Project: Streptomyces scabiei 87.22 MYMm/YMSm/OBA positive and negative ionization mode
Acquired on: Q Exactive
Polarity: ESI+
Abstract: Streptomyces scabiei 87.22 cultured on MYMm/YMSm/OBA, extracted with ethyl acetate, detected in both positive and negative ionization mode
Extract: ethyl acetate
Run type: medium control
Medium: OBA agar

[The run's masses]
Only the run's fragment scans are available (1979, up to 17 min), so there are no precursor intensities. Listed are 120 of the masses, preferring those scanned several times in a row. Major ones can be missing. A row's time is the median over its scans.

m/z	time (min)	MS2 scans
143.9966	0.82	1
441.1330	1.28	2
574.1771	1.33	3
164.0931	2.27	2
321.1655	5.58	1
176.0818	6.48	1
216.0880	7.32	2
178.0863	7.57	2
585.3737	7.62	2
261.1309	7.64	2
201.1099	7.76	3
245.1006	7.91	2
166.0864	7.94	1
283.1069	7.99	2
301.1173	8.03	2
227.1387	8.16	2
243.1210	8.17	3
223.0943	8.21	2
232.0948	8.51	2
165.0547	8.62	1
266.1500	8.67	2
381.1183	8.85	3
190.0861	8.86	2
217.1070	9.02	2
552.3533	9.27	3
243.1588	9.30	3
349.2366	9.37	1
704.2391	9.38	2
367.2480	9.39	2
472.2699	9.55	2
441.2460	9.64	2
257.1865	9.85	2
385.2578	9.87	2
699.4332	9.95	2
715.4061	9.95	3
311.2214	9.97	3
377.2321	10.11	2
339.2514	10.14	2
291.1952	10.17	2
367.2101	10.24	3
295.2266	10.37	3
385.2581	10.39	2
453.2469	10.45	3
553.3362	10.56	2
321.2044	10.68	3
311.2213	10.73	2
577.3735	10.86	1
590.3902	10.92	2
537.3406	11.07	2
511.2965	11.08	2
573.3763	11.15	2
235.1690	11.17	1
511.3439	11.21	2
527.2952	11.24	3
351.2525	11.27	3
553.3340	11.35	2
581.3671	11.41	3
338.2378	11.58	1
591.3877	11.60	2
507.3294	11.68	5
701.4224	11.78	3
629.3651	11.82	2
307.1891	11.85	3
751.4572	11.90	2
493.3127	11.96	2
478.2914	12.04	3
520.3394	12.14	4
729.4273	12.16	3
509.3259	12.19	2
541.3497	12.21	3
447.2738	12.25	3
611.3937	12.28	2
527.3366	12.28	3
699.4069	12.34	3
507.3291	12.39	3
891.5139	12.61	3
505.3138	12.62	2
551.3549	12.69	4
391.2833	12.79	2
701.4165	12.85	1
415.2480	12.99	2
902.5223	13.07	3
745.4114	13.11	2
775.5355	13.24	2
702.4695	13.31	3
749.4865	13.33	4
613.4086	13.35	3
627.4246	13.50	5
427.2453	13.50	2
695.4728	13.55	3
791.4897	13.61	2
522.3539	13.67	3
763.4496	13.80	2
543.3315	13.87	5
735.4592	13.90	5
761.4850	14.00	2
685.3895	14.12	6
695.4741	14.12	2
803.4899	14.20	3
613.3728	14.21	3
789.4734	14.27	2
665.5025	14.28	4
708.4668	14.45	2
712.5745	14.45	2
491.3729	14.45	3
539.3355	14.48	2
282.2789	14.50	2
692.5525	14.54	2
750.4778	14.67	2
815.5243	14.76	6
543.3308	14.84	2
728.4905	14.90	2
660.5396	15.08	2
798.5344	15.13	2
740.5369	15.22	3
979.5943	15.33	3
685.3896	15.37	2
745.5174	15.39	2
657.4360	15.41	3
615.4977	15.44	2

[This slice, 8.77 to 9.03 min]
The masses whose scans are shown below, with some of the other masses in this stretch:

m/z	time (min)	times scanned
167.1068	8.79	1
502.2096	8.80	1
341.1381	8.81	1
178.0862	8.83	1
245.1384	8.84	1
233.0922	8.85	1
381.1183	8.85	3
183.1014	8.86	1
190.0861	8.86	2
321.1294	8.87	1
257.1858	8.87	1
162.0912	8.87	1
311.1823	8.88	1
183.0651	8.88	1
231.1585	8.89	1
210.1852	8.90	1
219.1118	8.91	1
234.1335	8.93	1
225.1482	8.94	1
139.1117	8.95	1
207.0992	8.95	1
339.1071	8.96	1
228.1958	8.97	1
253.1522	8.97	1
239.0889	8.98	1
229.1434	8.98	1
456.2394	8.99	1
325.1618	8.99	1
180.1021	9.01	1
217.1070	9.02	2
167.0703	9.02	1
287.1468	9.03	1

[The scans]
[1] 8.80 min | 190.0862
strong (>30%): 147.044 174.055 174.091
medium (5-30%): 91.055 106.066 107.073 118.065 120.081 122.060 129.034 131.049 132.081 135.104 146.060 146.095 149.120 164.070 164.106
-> Ion formula C11H12NO2+; adduct and structure open.
Peak formulas, by exact mass:
  174.055 = C10H8NO2+ loss of CH4
  164.070 = C9H10NO2+ loss of C2H2
  147.044 = C9H7O2+ loss of C2H5N
  146.060 = C9H8NO+ loss of C2H4O
  132.081 = C9H10N+ loss of C2H2O2
  131.049 = C9H7O+ loss of C2H5NO
  129.034 = C9H5O+ loss of C2H7NO
  122.060 = C7H8NO+ loss of C4H4O
  120.081 = C8H10N+ loss of C3H2O2
  118.065 = C8H8N+ loss of C3H4O2
  106.066 = C7H8N+ loss of C4H4O2
  91.055 = C7H7+ loss of C4H5NO2

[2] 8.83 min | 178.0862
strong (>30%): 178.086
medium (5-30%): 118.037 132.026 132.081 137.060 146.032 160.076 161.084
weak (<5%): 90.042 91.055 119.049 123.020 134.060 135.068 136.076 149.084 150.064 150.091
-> Ion formula C10H12NO2+; adduct and structure open.
Peak formulas, by exact mass:
  178.086 = precursor
  161.084 = C10H11NO+•
  160.076 = C10H10NO+ loss of H2O
  150.091 = C9H12NO+ loss of CO
  149.084 = C9H11NO+•
  137.060 = C8H9O2+ loss of C2H3N
  136.076 = C8H10NO+ loss of C2H2O
  135.068 = C8H9NO+•
  134.060 = C8H8NO+ loss of C2H4O
  132.081 = C9H10N+ loss of CH2O2
  119.049 = C8H7O+ loss of C2H5NO
  91.055 = C7H7+ loss of C3H5NO2

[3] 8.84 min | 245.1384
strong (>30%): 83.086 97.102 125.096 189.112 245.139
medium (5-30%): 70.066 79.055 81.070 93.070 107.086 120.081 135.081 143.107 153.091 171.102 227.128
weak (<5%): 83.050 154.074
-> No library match. No formula scored well. Mass differences fit C6H10O5 to 83.086. Low-mass fragments fit 171.102 C9H15O3+, 143.107 C8H15O2+, 125.096 C8H13O+, 120.081 C8H10N+, 107.086 C8H11+, 97.102 C7H13+, 93.070 C7H9+, 83.086 C6H11+, 81.070 C6H9+, 79.055 C6H7+.

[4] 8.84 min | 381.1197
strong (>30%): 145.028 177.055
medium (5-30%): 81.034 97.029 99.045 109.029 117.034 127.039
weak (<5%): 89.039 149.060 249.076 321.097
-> Ion formula C18H21O9+; adduct and structure open. Likely class: Cinnamic acids and derivatives.
Peak formulas, by exact mass:
  177.055 = C10H9O3+
  145.028 = C9H5O2+
  127.039 = C6H7O3+
  117.034 = C8H5O+
  109.029 = C6H5O2+
  99.045 = C5H7O2+
  97.029 = C5H5O2+
  81.034 = C5H5O+
Structure candidates for C18H22O10 [M+H-H2O]+, most likely first:
  COc1cc(C=CC(=O)OCC2OC(O)C(O)C(OC(C)=O)C2O)ccc1O (in silico) 0.09
  COc1cc(C=CC(=O)OC2C(O)OC(CO)C(O)C2OC(C)=O)ccc1O 0.05
  COc1cc(C=CC(=O)OCC2OC(O)C(O)C(O)C2OC(C)=O)ccc1O (in silico) 0.03
  other 0.83

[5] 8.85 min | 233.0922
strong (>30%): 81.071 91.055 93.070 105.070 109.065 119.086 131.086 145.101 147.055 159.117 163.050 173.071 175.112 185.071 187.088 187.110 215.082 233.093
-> Ion formula probably C12H13N2O3+.
Peak formulas, by exact mass:
  233.093 = precursor
  215.082 = C12H11N2O2+ loss of H2O
  187.088 = C11H11N2O+ loss of CH2O2
  185.071 = C11H9N2O+ loss of CH4O2
  173.071 = C10H9N2O+ loss of C2H4O2
  163.050 = C8H7N2O2+ loss of C4H6O
  147.055 = C8H7N2O+ loss of C4H6O2
  145.101 = C11H13+ loss of CN2O3
  131.086 = C10H11+ loss of C2H2N2O3
  119.086 = C9H11+ loss of C3H2N2O3
  109.065 = C7H9O+ loss of C5H4N2O2
  105.070 = C8H9+ loss of C4H4N2O3
  93.070 = C7H9+ loss of C5H4N2O3
  91.055 = C7H7+ loss of C5H6N2O3
  81.071 = C6H9+ loss of C6H4N2O3

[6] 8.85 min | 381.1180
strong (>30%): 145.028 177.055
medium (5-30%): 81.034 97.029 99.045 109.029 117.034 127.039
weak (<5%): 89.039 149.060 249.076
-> Ion formula C18H21O9+; adduct and structure open. Likely class: Cinnamic acids and derivatives.
Peak formulas, by exact mass:
  177.055 = C10H9O3+
  145.028 = C9H5O2+
  127.039 = C6H7O3+
  117.034 = C8H5O+
  109.029 = C6H5O2+
  99.045 = C5H7O2+
  97.029 = C5H5O2+
  81.034 = C5H5O+

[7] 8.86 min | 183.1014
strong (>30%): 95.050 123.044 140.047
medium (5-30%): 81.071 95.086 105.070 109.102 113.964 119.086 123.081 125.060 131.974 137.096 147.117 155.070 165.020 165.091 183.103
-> Likely formula C10H14O3 ([M+H]+, ion C10H15O3+).
Peak formulas, by exact mass:
  183.103 = precursor
  165.091 = C10H13O2+ loss of H2O
  155.070 = C8H11O3+ loss of C2H4
  140.047 = C7H8O3+•
  137.096 = C9H13O+ loss of CH2O2
  125.060 = C7H9O2+ loss of C3H6O
  123.081 = C8H11O+ loss of C2H4O2
  123.044 = C7H7O2+ loss of C3H8O
  119.086 = C9H11+ loss of CH2O2 + H2O
  109.102 = C8H13+ loss of C2H2O3
  105.070 = C8H9+ loss of C2H6O3
  95.086 = C7H11+ loss of C3H4O3
  95.050 = C6H7O+ loss of C4H8O2
  81.071 = C6H9+ loss of C4H6O3
Structure candidates for C10H14O3 [M+H]+, most likely first:
  Ramulosin, CC1CC2CCCC(O)=C2C(=O)O1 0.10
  Xylariolide F, Cc1oc(=O)ccc1CCC(C)O 0.05
  other 0.85

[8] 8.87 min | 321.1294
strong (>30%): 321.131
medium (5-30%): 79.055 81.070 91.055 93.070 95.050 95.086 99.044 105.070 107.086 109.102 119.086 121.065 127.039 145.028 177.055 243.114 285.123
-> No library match. No formula scored well. Low-mass fragments fit 127.039 C6H7O3+, 121.065 C8H9O+, 119.086 C9H11+, 109.102 C8H13+, 107.086 C8H11+, 105.070 C8H9+, 99.044 C5H7O2+, 95.086 C7H11+, 95.050 C6H7O+, 93.070 C7H9+, 91.055 C7H7+, 81.070 C6H9+, 79.055 C6H7+. Often a marker: 91.055 (benzyl or tropylium); isomers are possible.

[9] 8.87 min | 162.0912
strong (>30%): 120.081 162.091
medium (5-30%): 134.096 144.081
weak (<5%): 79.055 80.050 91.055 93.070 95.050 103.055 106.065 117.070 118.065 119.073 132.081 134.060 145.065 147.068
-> Ion formula C10H12NO+; adduct and structure open.
Peak formulas, by exact mass:
  162.091 = precursor
  144.081 = C10H10N+ loss of H2O
  134.096 = C9H12N+ loss of CO
  134.060 = C8H8NO+ loss of C2H4
  120.081 = C8H10N+ loss of C2H2O
  119.073 = C8H9N+•
  118.065 = C8H8N+ loss of C2H4O
  117.070 = C9H9+ loss of CH3NO
  103.055 = C8H7+ loss of C2H5NO
  95.050 = C6H7O+ loss of C4H5N
  93.070 = C7H9+ loss of C3H3NO
  91.055 = C7H7+ loss of C3H5NO
  80.050 = C5H6N+ loss of C5H6O

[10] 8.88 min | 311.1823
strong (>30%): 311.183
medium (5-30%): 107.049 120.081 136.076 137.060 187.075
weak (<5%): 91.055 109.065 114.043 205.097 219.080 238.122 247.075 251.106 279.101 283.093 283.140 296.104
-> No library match. No formula scored well. Low-mass fragments fit 136.076 C8H10NO+, 109.065 C7H9O+, 107.049 C7H7O+, 91.055 C7H7+. Often a marker: 136.076 (tyrosine immonium); isomers are possible.

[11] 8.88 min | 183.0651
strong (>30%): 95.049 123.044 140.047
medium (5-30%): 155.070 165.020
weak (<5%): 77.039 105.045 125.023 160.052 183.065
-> Ion formula probably C9H11O4+.
Peak formulas, by exact mass:
  183.065 = precursor
  155.070 = C8H11O3+ loss of CO
  140.047 = C7H8O3+•
  123.044 = C7H7O2+ loss of C2H4O2
  95.049 = C6H7O+ loss of C3H4O3

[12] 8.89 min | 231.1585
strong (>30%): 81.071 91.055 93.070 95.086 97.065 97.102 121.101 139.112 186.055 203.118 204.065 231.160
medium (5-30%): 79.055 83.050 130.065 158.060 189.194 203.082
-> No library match. No formula scored well. Low-mass fragments fit 139.112 C9H15O+, 97.102 C7H13+, 97.065 C6H9O+, 95.086 C7H11+.

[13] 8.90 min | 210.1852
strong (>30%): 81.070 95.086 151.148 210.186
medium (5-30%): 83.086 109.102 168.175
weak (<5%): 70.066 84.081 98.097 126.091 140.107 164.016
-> Ion formula C13H24NO+; adduct and structure open.
Peak formulas, by exact mass:
  210.186 = precursor
  168.175 = C11H22N+ loss of C2H2O
  151.148 = C11H19+ loss of C2H5NO
  109.102 = C8H13+ loss of C5H11NO
  95.086 = C7H11+ loss of C6H13NO
  83.086 = C6H11+ loss of C7H13NO
  81.070 = C6H9+ loss of C7H15NO

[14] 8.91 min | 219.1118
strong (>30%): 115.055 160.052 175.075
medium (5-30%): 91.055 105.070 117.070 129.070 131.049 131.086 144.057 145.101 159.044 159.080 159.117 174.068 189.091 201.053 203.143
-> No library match. No formula scored well. Low-mass fragments fit 159.080 C11H11O+, 145.101 C11H13+, 131.086 C10H11+, 129.070 C10H9+, 117.070 C9H9+, 115.055 C9H7+, 105.070 C8H9+, 91.055 C7H7+.

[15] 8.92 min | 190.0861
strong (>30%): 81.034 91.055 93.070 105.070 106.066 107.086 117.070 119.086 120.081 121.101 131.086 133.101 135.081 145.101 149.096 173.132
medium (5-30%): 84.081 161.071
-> Likely formula C11H11NO2 ([M+H]+, ion C11H12NO2+).
Peak formulas, by exact mass:
  135.081 = C9H11O+ loss of C2HNO
  131.086 = C10H11+ loss of CHNO2
  120.081 = C8H10N+ loss of C3H2O2
  119.086 = C9H11+ loss of C2HNO2
  117.070 = C9H9+ loss of C2H3NO2
  107.086 = C8H11+ loss of C3HNO2
  106.066 = C7H8N+ loss of C4H4O2
  105.070 = C8H9+ loss of C3H3NO2
  93.070 = C7H9+ loss of C4H3NO2
  91.055 = C7H7+ loss of C4H5NO2
  81.034 = C5H5O+ loss of C6H7NO

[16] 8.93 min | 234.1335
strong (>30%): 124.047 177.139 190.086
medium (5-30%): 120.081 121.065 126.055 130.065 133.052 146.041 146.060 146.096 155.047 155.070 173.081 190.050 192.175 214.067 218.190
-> Ion formula probably C10H20NO5+. Some main peaks are unassigned, so the spectrum may be mixed.

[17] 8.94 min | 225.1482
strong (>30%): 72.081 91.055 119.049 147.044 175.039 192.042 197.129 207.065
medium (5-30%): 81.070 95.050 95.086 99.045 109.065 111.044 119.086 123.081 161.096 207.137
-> Ion formula probably C13H21O3+. Another ion of the same compound would help confirm this.

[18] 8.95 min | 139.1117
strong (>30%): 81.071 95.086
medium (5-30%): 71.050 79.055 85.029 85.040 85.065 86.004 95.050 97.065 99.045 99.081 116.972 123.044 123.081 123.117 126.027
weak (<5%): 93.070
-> Ion formula C9H15O+; adduct and structure open.
Peak formulas, by exact mass:
  123.081 = C8H11O+ loss of CH4
  99.081 = C6H11O+ loss of C3H4
  97.065 = C6H9O+ loss of C3H6
  95.086 = C7H11+ loss of C2H4O
  95.050 = C6H7O+ loss of C3H8
  93.070 = C7H9+ loss of C2H6O
  85.065 = C5H9O+ loss of C4H6
  81.071 = C6H9+ loss of C3H6O
  79.055 = C6H7+ loss of C3H8O
  71.050 = C4H7O+ loss of C5H8

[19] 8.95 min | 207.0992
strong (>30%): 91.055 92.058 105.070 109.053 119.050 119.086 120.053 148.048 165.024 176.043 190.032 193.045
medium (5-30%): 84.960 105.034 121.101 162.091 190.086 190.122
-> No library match. No formula scored well. Low-mass fragments fit 121.101 C9H13+.

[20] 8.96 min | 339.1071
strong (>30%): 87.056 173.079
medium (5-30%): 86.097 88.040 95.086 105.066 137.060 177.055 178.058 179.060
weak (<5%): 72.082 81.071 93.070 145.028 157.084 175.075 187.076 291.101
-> Ion formula probably C16H19O8+. The call may need more than this one scan. Some main peaks are unassigned, so the spectrum may be mixed.

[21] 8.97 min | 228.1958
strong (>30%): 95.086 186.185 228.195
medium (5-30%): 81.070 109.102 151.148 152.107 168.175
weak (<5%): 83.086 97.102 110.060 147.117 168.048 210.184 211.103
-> Likely formula C13H25NO2 ([M+H]+, ion C13H26NO2+).
Peak formulas, by exact mass:
  228.195 = precursor
  186.185 = C11H24NO+ loss of C2H2O
  168.175 = C11H22N+ loss of C2H4O2
  151.148 = C11H19+ loss of C2H7NO2
  109.102 = C8H13+ loss of C5H13NO2
  95.086 = C7H11+ loss of C6H15NO2
  81.070 = C6H9+ loss of C7H17NO2
Structure candidates for C13H25NO2 [M+H]+, most likely first:
  N-(9-methyl-8-oxodecyl)acetamide, CC(=O)NCCCCCCCC(=O)C(C)C 0.14
  N-(10-oxoundecyl)acetamide, CC(=O)CCCCCCCCCNC(C)=O 0.13
  CCCC(O)CC1CCCC(CC(C)=O)N1 0.12
  N-(8-oxoundecyl)acetamide, CCCC(=O)CCCCCCCNC(C)=O 0.04
  other 0.57

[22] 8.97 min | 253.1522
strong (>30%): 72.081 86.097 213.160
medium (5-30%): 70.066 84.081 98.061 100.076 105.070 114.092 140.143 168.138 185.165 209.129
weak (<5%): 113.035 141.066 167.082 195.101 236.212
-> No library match. No formula scored well. Low-mass fragments fit 168.138 C10H18NO+, 140.143 C9H18N+, 114.092 C6H12NO+, 100.076 C5H10NO+, 98.061 C5H8NO+, 86.097 C5H12N+, 84.081 C5H10N+. Often a marker: 86.097 (leucine or isoleucine immonium); isomers are possible.

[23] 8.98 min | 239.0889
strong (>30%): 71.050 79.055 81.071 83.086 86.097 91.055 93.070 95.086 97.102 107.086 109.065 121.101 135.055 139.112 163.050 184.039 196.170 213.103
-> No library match. No formula scored well. Low-mass fragments fit 163.050 C8H7N2O2+, 139.112 C9H15O+, 135.055 C7H7N2O+, 109.065 C7H9O+, 107.086 C8H11+, 97.102 C7H13+, 95.086 C7H11+, 93.070 C7H9+, 83.086 C6H11+, 79.055 C6H7+.

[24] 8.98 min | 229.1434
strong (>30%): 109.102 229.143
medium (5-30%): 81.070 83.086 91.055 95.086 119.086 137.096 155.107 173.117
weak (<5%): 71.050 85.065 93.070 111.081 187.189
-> Likely formula C12H20O4 ([M+H]+, ion C12H21O4+).
Peak formulas, by exact mass:
  229.143 = precursor
  173.117 = C9H17O3+ loss of C3H4O
  155.107 = C9H15O2+ loss of C3H6O2
  137.096 = C9H13O+ loss of C3H8O3
  119.086 = C9H11+
  111.081 = C7H11O+ loss of C5H10O3
  109.102 = C8H13+ loss of C4H8O4
  95.086 = C7H11+ loss of C5H10O4
  91.055 = C7H7+
  83.086 = C6H11+ loss of C6H10O4
  81.070 = C6H9+ loss of C6H12O4

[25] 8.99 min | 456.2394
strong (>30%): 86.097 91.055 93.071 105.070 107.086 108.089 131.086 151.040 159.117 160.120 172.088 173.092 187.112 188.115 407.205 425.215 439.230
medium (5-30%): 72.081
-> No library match. No formula scored well. Low-mass fragments fit 159.117 C12H15+, 131.086 C10H11+, 107.086 C8H11+, 105.070 C8H9+, 93.071 C7H9+, 91.055 C7H7+, 86.097 C5H12N+, 72.081 C4H10N+. Often a marker: 91.055 (benzyl or tropylium), 86.097 (leucine or isoleucine immonium); isomers are possible.

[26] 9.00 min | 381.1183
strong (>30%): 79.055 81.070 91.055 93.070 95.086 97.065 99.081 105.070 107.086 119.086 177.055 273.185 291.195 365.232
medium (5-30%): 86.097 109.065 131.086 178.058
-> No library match. No formula scored well. Low-mass fragments fit 131.086 C10H11+, 119.086 C9H11+, 109.065 C7H9O+, 107.086 C8H11+, 105.070 C8H9+, 99.081 C6H11O+, 97.065 C6H9O+, 95.086 C7H11+, 93.070 C7H9+, 91.055 C7H7+, 86.097 C5H12N+, 81.070 C6H9+. Often a marker: 91.055 (benzyl or tropylium), 86.097 (leucine or isoleucine immonium); isomers are possible.

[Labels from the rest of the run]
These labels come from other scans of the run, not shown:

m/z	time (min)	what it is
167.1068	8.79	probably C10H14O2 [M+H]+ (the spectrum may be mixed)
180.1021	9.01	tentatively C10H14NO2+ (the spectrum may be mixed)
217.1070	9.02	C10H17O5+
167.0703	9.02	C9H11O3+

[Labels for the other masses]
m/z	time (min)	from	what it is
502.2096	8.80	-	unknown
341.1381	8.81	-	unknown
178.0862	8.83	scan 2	C10H12NO2+
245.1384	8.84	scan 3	unknown
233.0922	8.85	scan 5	tentatively C12H13N2O3+
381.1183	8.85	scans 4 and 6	C18H21O9+
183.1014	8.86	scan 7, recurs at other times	probably C10H14O3 [M+H]+ (perhaps background, or a peak's tail)
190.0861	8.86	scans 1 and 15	probably C11H11NO2 [M+H]+
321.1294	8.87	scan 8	unknown
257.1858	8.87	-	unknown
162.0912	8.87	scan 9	C10H12NO+
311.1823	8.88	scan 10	unknown
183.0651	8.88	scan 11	tentatively C9H11O4+
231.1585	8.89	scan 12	unknown
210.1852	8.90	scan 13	C13H24NO+
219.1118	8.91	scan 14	unknown
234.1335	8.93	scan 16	tentatively C10H20NO5+ (the spectrum may be mixed)
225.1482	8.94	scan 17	tentatively C13H21O3+
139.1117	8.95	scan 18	C9H15O+
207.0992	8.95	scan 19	unknown
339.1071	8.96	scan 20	tentatively C16H19O8+ (the spectrum may be mixed)
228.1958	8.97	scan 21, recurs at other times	probably C13H25NO2 [M+H]+ (perhaps background, or a peak's tail)
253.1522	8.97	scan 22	unknown
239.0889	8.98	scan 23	unknown
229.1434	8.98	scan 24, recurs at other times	probably C12H20O4 [M+H]+ (perhaps background, or a peak's tail)
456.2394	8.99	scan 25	unknown
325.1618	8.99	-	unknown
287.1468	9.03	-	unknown